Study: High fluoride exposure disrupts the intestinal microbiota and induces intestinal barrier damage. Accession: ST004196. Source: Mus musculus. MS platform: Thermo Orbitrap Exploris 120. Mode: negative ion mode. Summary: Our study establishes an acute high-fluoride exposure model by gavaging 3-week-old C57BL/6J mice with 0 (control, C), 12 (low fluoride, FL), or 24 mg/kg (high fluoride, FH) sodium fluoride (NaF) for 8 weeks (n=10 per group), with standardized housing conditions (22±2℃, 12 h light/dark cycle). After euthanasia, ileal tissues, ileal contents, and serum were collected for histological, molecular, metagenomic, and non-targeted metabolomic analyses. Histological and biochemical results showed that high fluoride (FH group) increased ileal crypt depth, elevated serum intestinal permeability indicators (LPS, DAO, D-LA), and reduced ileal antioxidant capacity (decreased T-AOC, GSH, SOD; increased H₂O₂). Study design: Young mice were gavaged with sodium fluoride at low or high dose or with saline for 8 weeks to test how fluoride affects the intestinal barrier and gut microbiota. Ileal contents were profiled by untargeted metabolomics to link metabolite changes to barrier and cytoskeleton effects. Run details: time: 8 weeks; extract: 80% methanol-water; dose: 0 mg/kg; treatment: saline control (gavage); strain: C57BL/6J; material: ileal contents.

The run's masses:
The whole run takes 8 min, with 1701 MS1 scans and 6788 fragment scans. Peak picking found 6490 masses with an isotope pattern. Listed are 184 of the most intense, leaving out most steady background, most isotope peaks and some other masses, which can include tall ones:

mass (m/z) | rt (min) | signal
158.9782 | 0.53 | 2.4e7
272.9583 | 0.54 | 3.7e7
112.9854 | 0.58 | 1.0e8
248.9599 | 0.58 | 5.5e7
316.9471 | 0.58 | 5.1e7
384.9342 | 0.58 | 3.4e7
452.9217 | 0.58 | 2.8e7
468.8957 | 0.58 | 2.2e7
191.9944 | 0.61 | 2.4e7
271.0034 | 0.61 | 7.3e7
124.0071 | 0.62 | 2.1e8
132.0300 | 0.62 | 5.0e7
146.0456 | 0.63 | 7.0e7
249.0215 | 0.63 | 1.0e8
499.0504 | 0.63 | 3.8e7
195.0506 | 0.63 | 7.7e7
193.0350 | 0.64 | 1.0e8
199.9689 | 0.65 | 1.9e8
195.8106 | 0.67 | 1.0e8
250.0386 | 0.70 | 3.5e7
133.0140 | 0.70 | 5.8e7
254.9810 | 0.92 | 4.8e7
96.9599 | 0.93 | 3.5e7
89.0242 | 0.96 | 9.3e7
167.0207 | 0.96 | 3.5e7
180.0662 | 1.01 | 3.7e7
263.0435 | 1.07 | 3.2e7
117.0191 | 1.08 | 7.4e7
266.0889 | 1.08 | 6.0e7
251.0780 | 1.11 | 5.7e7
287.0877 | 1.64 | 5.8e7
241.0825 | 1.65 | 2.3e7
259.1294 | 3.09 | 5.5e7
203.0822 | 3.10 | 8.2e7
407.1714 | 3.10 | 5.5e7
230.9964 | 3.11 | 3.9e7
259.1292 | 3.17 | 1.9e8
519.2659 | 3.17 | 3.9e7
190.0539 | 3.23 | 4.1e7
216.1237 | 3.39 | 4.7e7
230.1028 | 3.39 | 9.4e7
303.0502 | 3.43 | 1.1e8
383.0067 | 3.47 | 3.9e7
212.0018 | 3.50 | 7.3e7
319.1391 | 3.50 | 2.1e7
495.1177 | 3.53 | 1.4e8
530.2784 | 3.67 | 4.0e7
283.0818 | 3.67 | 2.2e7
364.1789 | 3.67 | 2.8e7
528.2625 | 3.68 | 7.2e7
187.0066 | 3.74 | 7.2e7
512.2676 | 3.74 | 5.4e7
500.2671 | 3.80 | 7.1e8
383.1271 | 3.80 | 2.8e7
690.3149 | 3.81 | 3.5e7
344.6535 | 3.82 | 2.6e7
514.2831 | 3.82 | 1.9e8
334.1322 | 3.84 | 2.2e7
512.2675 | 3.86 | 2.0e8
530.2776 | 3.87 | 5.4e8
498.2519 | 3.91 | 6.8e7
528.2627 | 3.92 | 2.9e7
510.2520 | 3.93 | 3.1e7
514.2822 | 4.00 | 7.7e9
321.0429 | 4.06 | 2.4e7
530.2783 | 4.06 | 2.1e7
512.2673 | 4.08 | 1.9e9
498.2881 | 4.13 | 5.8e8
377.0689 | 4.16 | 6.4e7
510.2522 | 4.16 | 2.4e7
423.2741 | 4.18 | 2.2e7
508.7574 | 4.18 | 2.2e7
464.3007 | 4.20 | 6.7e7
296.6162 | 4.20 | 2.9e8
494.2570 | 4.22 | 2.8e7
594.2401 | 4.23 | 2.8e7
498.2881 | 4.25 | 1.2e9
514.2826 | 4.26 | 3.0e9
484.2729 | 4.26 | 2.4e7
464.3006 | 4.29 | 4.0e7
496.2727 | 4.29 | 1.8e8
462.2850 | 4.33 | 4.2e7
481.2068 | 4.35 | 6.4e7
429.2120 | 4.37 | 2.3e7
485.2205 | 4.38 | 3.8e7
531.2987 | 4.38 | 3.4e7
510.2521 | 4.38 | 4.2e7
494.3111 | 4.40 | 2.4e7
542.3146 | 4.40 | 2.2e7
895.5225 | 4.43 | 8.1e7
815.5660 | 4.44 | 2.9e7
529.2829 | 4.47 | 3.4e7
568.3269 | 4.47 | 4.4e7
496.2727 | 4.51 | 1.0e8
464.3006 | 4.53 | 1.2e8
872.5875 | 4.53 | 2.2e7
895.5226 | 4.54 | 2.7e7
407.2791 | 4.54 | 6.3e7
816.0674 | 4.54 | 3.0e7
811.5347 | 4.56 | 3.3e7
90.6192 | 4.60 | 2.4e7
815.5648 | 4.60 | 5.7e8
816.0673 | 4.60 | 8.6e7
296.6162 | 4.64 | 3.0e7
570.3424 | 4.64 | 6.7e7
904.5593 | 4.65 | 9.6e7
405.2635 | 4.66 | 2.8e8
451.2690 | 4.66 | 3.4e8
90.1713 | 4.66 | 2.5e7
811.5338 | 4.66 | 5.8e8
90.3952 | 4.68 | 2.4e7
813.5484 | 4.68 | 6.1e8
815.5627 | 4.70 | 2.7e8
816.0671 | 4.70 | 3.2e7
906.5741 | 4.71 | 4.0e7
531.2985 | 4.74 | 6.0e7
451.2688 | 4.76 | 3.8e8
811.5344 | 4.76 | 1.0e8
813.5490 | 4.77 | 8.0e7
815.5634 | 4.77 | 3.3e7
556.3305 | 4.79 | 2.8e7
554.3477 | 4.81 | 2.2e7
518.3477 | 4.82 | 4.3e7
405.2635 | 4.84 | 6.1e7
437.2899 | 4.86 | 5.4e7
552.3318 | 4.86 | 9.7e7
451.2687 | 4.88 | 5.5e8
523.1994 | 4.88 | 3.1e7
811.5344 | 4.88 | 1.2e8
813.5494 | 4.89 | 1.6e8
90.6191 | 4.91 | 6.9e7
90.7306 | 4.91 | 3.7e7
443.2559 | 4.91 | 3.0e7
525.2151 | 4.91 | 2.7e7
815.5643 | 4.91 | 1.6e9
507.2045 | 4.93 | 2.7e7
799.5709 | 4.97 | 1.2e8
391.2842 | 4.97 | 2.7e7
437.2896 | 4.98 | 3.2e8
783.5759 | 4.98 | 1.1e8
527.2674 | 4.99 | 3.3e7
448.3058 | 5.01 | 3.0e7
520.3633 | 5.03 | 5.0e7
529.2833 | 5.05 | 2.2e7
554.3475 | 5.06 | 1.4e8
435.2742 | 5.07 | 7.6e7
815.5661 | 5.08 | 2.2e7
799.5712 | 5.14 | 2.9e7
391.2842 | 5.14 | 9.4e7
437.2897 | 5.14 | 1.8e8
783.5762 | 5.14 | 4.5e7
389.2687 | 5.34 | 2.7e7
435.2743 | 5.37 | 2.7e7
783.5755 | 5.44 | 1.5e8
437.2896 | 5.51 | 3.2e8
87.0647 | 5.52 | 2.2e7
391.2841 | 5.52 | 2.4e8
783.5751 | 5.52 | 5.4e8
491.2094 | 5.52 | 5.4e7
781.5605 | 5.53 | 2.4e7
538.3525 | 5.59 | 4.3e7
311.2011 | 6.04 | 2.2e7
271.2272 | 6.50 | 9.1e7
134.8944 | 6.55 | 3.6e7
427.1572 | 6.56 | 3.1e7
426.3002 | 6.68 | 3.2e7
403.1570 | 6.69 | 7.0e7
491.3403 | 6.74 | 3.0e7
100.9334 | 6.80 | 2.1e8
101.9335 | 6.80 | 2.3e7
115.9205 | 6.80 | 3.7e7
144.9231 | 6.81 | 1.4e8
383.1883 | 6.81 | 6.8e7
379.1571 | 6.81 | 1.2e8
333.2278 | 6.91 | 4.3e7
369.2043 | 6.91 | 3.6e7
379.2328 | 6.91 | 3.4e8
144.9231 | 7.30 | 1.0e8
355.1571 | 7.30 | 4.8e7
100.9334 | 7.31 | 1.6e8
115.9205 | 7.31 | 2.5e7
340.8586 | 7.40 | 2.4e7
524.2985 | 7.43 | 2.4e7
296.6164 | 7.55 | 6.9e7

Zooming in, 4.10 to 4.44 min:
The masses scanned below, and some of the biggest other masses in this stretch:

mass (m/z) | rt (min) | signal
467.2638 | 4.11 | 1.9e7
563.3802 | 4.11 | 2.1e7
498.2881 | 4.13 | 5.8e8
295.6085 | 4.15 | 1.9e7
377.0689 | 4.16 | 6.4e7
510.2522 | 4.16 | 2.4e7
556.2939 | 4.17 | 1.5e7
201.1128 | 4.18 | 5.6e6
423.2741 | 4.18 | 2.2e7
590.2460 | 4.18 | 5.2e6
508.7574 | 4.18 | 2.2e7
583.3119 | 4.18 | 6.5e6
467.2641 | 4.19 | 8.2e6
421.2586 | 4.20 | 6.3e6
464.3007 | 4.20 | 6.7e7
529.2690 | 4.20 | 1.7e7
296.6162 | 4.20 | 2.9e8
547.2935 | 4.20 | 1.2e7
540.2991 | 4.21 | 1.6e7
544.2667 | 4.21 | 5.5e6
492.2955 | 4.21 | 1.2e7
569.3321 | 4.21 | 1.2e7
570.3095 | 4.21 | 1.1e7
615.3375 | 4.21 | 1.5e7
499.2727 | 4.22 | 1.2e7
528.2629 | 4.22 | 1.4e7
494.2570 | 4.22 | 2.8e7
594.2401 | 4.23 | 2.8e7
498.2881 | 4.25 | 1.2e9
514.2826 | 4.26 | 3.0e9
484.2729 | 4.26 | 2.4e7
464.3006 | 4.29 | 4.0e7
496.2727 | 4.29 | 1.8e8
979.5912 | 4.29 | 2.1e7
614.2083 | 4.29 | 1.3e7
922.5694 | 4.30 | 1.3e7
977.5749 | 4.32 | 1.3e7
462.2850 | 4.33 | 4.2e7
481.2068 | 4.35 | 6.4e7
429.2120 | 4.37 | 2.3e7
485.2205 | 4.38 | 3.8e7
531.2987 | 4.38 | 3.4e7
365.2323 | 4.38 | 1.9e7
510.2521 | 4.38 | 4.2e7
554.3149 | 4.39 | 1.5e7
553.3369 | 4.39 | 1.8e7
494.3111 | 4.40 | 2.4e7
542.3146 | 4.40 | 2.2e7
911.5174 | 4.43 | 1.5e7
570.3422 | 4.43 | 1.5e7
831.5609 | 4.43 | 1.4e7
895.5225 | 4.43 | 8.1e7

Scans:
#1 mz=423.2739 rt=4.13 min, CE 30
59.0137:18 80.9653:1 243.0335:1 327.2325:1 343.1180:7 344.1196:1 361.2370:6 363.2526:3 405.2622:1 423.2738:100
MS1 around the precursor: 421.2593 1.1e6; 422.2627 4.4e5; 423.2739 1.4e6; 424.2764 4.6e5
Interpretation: Composition C24H39O6-; not identified further.
Peak formulas, by exact mass:
m/z 59.0137 C2H3O2-
m/z 361.2370 C22H33O4- (C2H6O2 lost)
m/z 363.2526 C22H35O4- (C2H4O2 lost)
m/z 423.2738 C24H39O6- (precursor)

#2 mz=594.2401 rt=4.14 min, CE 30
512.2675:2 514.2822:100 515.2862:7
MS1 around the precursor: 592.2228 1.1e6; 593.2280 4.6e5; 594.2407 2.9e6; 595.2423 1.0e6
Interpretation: Ion C26H44NO10S2-, likely [M-H]- of C26H45NO10S2; structure open. Class: Steroids and steroid derivatives.
Peak formulas, by exact mass:
m/z 514.2822 C26H44NO7S- (SO3 lost)
Ranked candidates for C26H45NO10S2 [M-H]-:
CC(CCC(=O)NCCS(=O)(=O)O)C1CCC2C3C(OS(=O)(=O)O)CC4CC(O)CCC4(C)C3CC(O)C12C, p=0.12
CC(CCC(=O)NCCS(=O)(=O)O)C1CCC2C3C(OS(=O)(=O)O)C(O)C4CC(O)CCC4(C)C3CCC12C, p=0.10
3-Sulfocholyltaurine, CC(CCC(=O)NCCS(=O)(=O)O)C1CCC2C3C(O)CC4CC(OS(=O)(=O)O)CCC4(C)C3CC(O)C12C, p=0.10
something else, p=0.68

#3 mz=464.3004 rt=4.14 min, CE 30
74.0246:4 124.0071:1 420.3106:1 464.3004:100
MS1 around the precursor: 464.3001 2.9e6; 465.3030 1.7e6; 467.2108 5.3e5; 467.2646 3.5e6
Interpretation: Ion formula probably C26H42NO6-. Class: Steroids and steroid derivatives.
Peak formulas, by exact mass:
m/z 74.0246 C2H4NO2-
m/z 420.3106 C25H42NO4- (CO2 lost)
m/z 464.3004 C26H42NO6- (precursor)

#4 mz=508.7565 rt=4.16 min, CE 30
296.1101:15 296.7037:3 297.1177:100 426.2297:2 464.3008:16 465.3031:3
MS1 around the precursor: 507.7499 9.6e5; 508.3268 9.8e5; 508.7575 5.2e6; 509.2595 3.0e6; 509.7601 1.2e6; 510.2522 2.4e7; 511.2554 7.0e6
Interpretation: Reads as multiply charged ion. This ion alone may not settle the call.

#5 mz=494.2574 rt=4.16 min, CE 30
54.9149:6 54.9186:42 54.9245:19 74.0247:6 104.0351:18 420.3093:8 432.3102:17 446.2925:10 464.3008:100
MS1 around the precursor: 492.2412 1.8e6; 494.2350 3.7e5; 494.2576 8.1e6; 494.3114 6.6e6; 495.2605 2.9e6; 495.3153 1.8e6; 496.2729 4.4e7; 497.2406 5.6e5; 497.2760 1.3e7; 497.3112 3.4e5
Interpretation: Not annotated.

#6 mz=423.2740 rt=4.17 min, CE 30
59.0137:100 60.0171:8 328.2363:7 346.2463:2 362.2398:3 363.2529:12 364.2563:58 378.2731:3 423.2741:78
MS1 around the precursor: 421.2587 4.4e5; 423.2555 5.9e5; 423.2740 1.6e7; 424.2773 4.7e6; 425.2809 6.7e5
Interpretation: Ion formula probably C24H39O6-. Possibly formed in the source.
Peak formulas, by exact mass:
m/z 59.0137 C2H3O2-
m/z 363.2529 C22H35O4- (C2H4O2 lost)
m/z 423.2741 C24H39O6- (precursor)

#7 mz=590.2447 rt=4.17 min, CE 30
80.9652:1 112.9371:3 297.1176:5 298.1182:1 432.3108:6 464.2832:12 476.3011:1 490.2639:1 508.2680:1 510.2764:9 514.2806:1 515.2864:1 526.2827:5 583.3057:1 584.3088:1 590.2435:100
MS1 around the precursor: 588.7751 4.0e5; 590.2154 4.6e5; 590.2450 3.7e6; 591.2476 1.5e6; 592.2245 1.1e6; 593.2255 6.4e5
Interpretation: Ion C27H44NO9S2-, likely [M-H]- of C27H45NO9S2; structure open. Class: Steroids and steroid derivatives.
Peak formulas, by exact mass:
m/z 80.9652 HO3S-
m/z 112.9371 HO3S2-
m/z 297.1176 C11H21O9-
m/z 432.3108 C26H42NO4- (CH2O5S2 lost)
m/z 464.2832 C26H42NO4S- (CH2O5S lost)
m/z 476.3011 C27H42NO6- (H2O3S2 lost)
m/z 526.2827 C27H44NO7S- (O2S lost)
m/z 590.2435 C27H44NO9S2- (precursor)
Ranked candidates for C27H45NO9S2 [M-H]-:
CC(CCC(=O)O)C1CCC2C3C(O)CC4CC(NC(CSS(=O)(=O)O)C(=O)O)CCC4(C)C3CC(O)C12C (in silico), p=0.09
CC(CCC(=O)NC(CSS(=O)(=O)O)C(=O)O)C1CCC2C3C(O)CC4CC(O)CCC4(C)C3CC(O)C12C (in silico), p=0.04
something else, p=0.87

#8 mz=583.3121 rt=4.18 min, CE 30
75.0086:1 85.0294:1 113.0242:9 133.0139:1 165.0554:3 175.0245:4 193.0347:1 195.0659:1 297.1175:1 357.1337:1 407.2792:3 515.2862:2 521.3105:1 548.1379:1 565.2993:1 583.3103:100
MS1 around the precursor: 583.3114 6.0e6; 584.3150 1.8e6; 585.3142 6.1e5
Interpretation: Composition C30H47O11-; not identified further. Class: Steroids and steroid derivatives.
Peak formulas, by exact mass:
m/z 75.0086 C2H3O3-
m/z 85.0294 C4H5O2-
m/z 113.0242 C5H5O3-
m/z 133.0139 C4H5O5-
m/z 165.0554 C9H9O3-
m/z 175.0245 C6H7O6-
m/z 193.0347 C6H9O7-
m/z 195.0659 C10H11O4-
m/z 407.2792 C24H39O5- (C6H8O6 lost)
m/z 515.2862 C26H43O10- (C4H4O lost)
m/z 521.3105 C29H45O8- (CH2O3 lost)
m/z 565.2993 C30H45O10- (H2O lost)
m/z 583.3103 C30H47O11- (precursor)

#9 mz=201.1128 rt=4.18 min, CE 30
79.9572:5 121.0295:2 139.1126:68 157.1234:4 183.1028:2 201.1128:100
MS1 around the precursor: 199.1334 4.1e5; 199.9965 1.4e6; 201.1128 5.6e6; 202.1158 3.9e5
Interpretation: Ion C10H17O4-, likely [M-H]- of C10H18O4; structure open. Class: Fatty Acyls.
Peak formulas, by exact mass:
m/z 139.1126 C9H15O- (CH2O3 lost)
m/z 157.1234 C9H17O2- (CO2 lost)
m/z 201.1128 C10H17O4- (precursor)

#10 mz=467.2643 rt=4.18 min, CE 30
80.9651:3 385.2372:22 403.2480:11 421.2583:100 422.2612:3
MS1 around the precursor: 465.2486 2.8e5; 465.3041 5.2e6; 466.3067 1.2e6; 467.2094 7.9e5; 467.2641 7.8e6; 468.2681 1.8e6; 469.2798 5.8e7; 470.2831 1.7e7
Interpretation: Composition C25H39O8-; not identified further. Class: Steroids and steroid derivatives.
Peak formulas, by exact mass:
m/z 385.2372 C24H33O4-
m/z 403.2480 C24H35O5- (CH2O2 + H2O lost)
m/z 421.2583 C24H37O6- (CH2O2 lost)

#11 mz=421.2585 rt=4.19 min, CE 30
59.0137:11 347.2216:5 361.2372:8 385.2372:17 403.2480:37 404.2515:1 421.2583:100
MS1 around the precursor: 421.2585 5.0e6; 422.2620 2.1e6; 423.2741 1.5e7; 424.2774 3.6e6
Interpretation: Comes out with scan 10, whose fragments include this mass, so it may be a piece formed before the scan. Going by this scan only: Composition C24H37O6-; not identified further.
Peak formulas, by exact mass:
m/z 59.0137 C2H3O2-
m/z 347.2216 C21H31O4- (C3H6O2 lost)
m/z 361.2372 C22H33O4- (C2H4O2 lost)
m/z 385.2372 C24H33O4- (2 H2O lost)
m/z 403.2480 C24H35O5- (H2O lost)
m/z 421.2583 C24H37O6- (precursor)

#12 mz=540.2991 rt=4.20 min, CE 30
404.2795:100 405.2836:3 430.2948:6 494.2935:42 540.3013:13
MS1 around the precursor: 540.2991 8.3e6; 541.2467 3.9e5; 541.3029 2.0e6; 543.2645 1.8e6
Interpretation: Composition C28H46NO7S-; not identified further. Class: Steroids and steroid derivatives.
Peak formulas, by exact mass:
m/z 404.2795 C24H38NO4- (C4H8O3S lost)
m/z 430.2948 C26H40NO4- (C2H6O3S lost)
m/z 494.2935 C27H44NO5S- (CH2O2 lost)
m/z 540.3013 C28H46NO7S- (precursor)

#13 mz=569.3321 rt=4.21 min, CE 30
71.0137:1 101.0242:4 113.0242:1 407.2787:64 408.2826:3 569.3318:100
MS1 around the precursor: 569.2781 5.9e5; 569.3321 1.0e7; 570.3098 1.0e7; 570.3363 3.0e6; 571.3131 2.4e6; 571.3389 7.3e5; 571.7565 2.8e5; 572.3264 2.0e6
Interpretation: Ion C30H49O10-, likely [M-H]- of C30H50O10; structure open. Class: Steroids and steroid derivatives.
Peak formulas, by exact mass:
m/z 101.0242 C4H5O3-
m/z 407.2787 C24H39O5- (C6H10O5 lost)
m/z 569.3318 C30H49O10- (precursor)

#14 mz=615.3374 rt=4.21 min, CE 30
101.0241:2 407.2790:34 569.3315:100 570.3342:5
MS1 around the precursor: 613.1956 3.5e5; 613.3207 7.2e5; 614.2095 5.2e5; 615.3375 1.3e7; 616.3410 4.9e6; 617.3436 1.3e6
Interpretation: Elutes with scan 13, and the two masses fit one molecule, C30H50O10, as [M-H]- there and [M+HCOO]- here. So this ion is probably C31H51O12-.
Peak formulas, by exact mass:
m/z 407.2790 C24H39O5-
m/z 569.3315 C30H49O10- (CH2O2 lost)

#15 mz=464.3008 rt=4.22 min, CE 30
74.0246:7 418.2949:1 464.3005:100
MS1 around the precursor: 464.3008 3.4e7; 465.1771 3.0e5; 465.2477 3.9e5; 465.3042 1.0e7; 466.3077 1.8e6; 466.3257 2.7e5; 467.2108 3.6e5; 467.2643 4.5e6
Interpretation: Composition C26H42NO6-; not identified further.
Peak formulas, by exact mass:
m/z 74.0246 C2H4NO2-
m/z 418.2949 C25H40NO4- (CH2O2 lost)
m/z 464.3005 C26H42NO6- (precursor)

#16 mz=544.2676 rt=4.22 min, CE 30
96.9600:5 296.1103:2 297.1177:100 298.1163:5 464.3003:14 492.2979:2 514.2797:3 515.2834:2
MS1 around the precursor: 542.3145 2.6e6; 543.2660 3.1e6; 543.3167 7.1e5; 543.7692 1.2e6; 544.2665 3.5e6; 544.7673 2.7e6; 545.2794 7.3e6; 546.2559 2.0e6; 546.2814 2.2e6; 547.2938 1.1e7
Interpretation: Reads as multiply charged ion. This ion alone may not settle the call. The spectrum may be mixed.

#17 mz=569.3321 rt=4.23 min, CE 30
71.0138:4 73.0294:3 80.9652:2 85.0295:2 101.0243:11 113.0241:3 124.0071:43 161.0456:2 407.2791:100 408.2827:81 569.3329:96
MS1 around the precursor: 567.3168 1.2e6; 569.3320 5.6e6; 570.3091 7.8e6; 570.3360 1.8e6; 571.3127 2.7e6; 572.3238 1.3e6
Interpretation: Ion C30H49O10-, likely [M-H]- of C30H50O10; structure open.

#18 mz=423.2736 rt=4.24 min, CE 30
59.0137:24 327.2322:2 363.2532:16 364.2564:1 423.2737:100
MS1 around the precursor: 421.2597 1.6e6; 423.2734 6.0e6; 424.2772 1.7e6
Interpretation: Composition C24H39O6-; not identified further. Class: Steroids and steroid derivatives. Possibly formed in the source.
Peak formulas, by exact mass:
m/z 59.0137 C2H3O2-
m/z 327.2322 C22H31O2-
m/z 363.2532 C22H35O4- (C2H4O2 lost)
m/z 423.2737 C24H39O6- (precursor)

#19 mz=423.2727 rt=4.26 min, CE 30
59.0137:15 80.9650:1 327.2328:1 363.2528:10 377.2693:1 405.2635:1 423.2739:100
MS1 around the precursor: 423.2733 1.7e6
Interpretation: Composition C24H39O6-; not identified further. Class: Steroids and steroid derivatives.
Peak formulas, by exact mass:
m/z 59.0137 C2H3O2-
m/z 327.2328 C22H31O2-
m/z 363.2528 C22H35O4- (C2H4O2 lost)
m/z 377.2693 C23H37O4- (CH2O2 lost)
m/z 423.2739 C24H39O6- (precursor)

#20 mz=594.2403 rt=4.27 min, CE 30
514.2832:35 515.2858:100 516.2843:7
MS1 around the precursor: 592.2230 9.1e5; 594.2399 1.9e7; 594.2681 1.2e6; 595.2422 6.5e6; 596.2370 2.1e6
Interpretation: Ion formula probably C26H44NO10S2-. Class: Steroids and steroid derivatives.
Peak formulas, by exact mass:
m/z 514.2832 C26H44NO7S- (SO3 lost)
m/z 515.2858 C26H43O10- (HNS2 lost)

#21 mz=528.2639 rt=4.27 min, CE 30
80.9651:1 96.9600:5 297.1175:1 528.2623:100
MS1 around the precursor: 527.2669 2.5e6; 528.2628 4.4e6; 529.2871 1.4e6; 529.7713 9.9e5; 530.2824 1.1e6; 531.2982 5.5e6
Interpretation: Ion C26H42NO8S-, likely [M-H]- of C26H43NO8S; structure open. Class: Steroids and steroid derivatives. This scan alone may not settle the call.
Peak formulas, by exact mass:
m/z 80.9651 HO3S-
m/z 96.9600 HO4S-
m/z 528.2623 C26H42NO8S- (precursor)
Ranked candidates for C26H43NO8S [M-H]-:
CC(C=CC(=O)NCCS(=O)(=O)O)C1CCC2C3C(O)C(O)C4CC(O)CCC4(C)C3CC(O)C12C, p=0.26
CC(CCC(=O)NCCS(=O)(=O)O)C1CCC2C3C(O)C(O)C4CC(=O)CCC4(C)C3CC(O)C12C, p=0.03
something else, p=0.71

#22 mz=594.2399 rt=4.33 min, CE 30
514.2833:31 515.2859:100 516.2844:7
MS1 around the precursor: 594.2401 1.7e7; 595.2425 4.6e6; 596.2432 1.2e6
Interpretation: Ion formula probably C26H44NO10S2-.
Peak formulas, by exact mass:
m/z 514.2833 C26H44NO7S- (SO3 lost)
m/z 515.2859 C26H43O10- (HNS2 lost)

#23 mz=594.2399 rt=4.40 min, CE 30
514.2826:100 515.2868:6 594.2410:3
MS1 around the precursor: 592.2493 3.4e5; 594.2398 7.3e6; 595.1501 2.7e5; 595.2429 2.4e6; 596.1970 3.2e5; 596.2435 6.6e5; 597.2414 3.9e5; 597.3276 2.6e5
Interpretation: Ion formula probably C26H44NO10S2-.
Peak formulas, by exact mass:
m/z 514.2826 C26H44NO7S- (SO3 lost)
m/z 594.2410 C26H44NO10S2- (precursor)

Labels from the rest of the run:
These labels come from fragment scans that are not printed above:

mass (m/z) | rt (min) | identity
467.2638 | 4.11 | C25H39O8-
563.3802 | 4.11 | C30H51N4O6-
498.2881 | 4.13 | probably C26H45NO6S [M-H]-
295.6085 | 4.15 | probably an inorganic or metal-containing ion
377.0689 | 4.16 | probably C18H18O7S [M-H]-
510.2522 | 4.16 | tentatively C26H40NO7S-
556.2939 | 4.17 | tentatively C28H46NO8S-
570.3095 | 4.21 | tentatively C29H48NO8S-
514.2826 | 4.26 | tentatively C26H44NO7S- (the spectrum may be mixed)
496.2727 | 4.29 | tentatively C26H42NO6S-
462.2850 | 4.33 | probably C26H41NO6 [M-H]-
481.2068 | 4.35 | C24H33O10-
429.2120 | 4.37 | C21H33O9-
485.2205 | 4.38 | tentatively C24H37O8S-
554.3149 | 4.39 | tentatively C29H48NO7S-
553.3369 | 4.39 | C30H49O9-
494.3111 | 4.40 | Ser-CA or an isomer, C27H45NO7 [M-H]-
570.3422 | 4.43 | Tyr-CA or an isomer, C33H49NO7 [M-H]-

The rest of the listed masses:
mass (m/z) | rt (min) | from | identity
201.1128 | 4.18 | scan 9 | probably C10H18O4 [M-H]-
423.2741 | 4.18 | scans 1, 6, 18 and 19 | C24H39O6-
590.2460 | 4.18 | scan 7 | probably C27H45NO9S2 [M-H]-
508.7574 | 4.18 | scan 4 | probably a multiply charged ion
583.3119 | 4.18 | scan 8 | C30H47O11-
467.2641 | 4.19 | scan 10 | C25H39O8-
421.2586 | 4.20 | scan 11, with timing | C24H37O6-, probably an in-source fragment of the molecule that gives 467.2641 (C25H39O8-)
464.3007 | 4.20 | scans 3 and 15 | tentatively C26H42NO6-
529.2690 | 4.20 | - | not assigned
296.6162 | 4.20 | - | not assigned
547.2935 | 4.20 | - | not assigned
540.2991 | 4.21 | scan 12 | C28H46NO7S-
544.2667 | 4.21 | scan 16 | probably a multiply charged ion
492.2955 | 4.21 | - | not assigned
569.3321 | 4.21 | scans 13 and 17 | probably C30H50O10 [M-H]-
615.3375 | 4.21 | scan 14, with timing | probably [M+HCOO]- of the molecule that gives 569.3321 (C30H50O10)
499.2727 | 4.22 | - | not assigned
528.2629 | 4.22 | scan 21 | probably C26H43NO8S [M-H]-
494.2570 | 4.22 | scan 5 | not assigned
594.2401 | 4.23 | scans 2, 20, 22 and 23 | probably C26H45NO10S2 [M-H]-
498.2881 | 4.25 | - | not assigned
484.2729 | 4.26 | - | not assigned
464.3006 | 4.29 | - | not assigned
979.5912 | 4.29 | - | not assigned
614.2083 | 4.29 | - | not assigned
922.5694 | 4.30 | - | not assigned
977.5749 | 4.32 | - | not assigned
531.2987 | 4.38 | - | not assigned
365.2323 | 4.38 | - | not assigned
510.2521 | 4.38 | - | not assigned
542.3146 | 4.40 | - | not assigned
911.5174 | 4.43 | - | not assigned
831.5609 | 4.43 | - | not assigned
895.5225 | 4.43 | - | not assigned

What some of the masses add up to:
- At 4.21 min, 2 masses probably come from one molecule, C30H50O10: 569.3321 [M-H]- and 615.3375 [M+HCOO]-.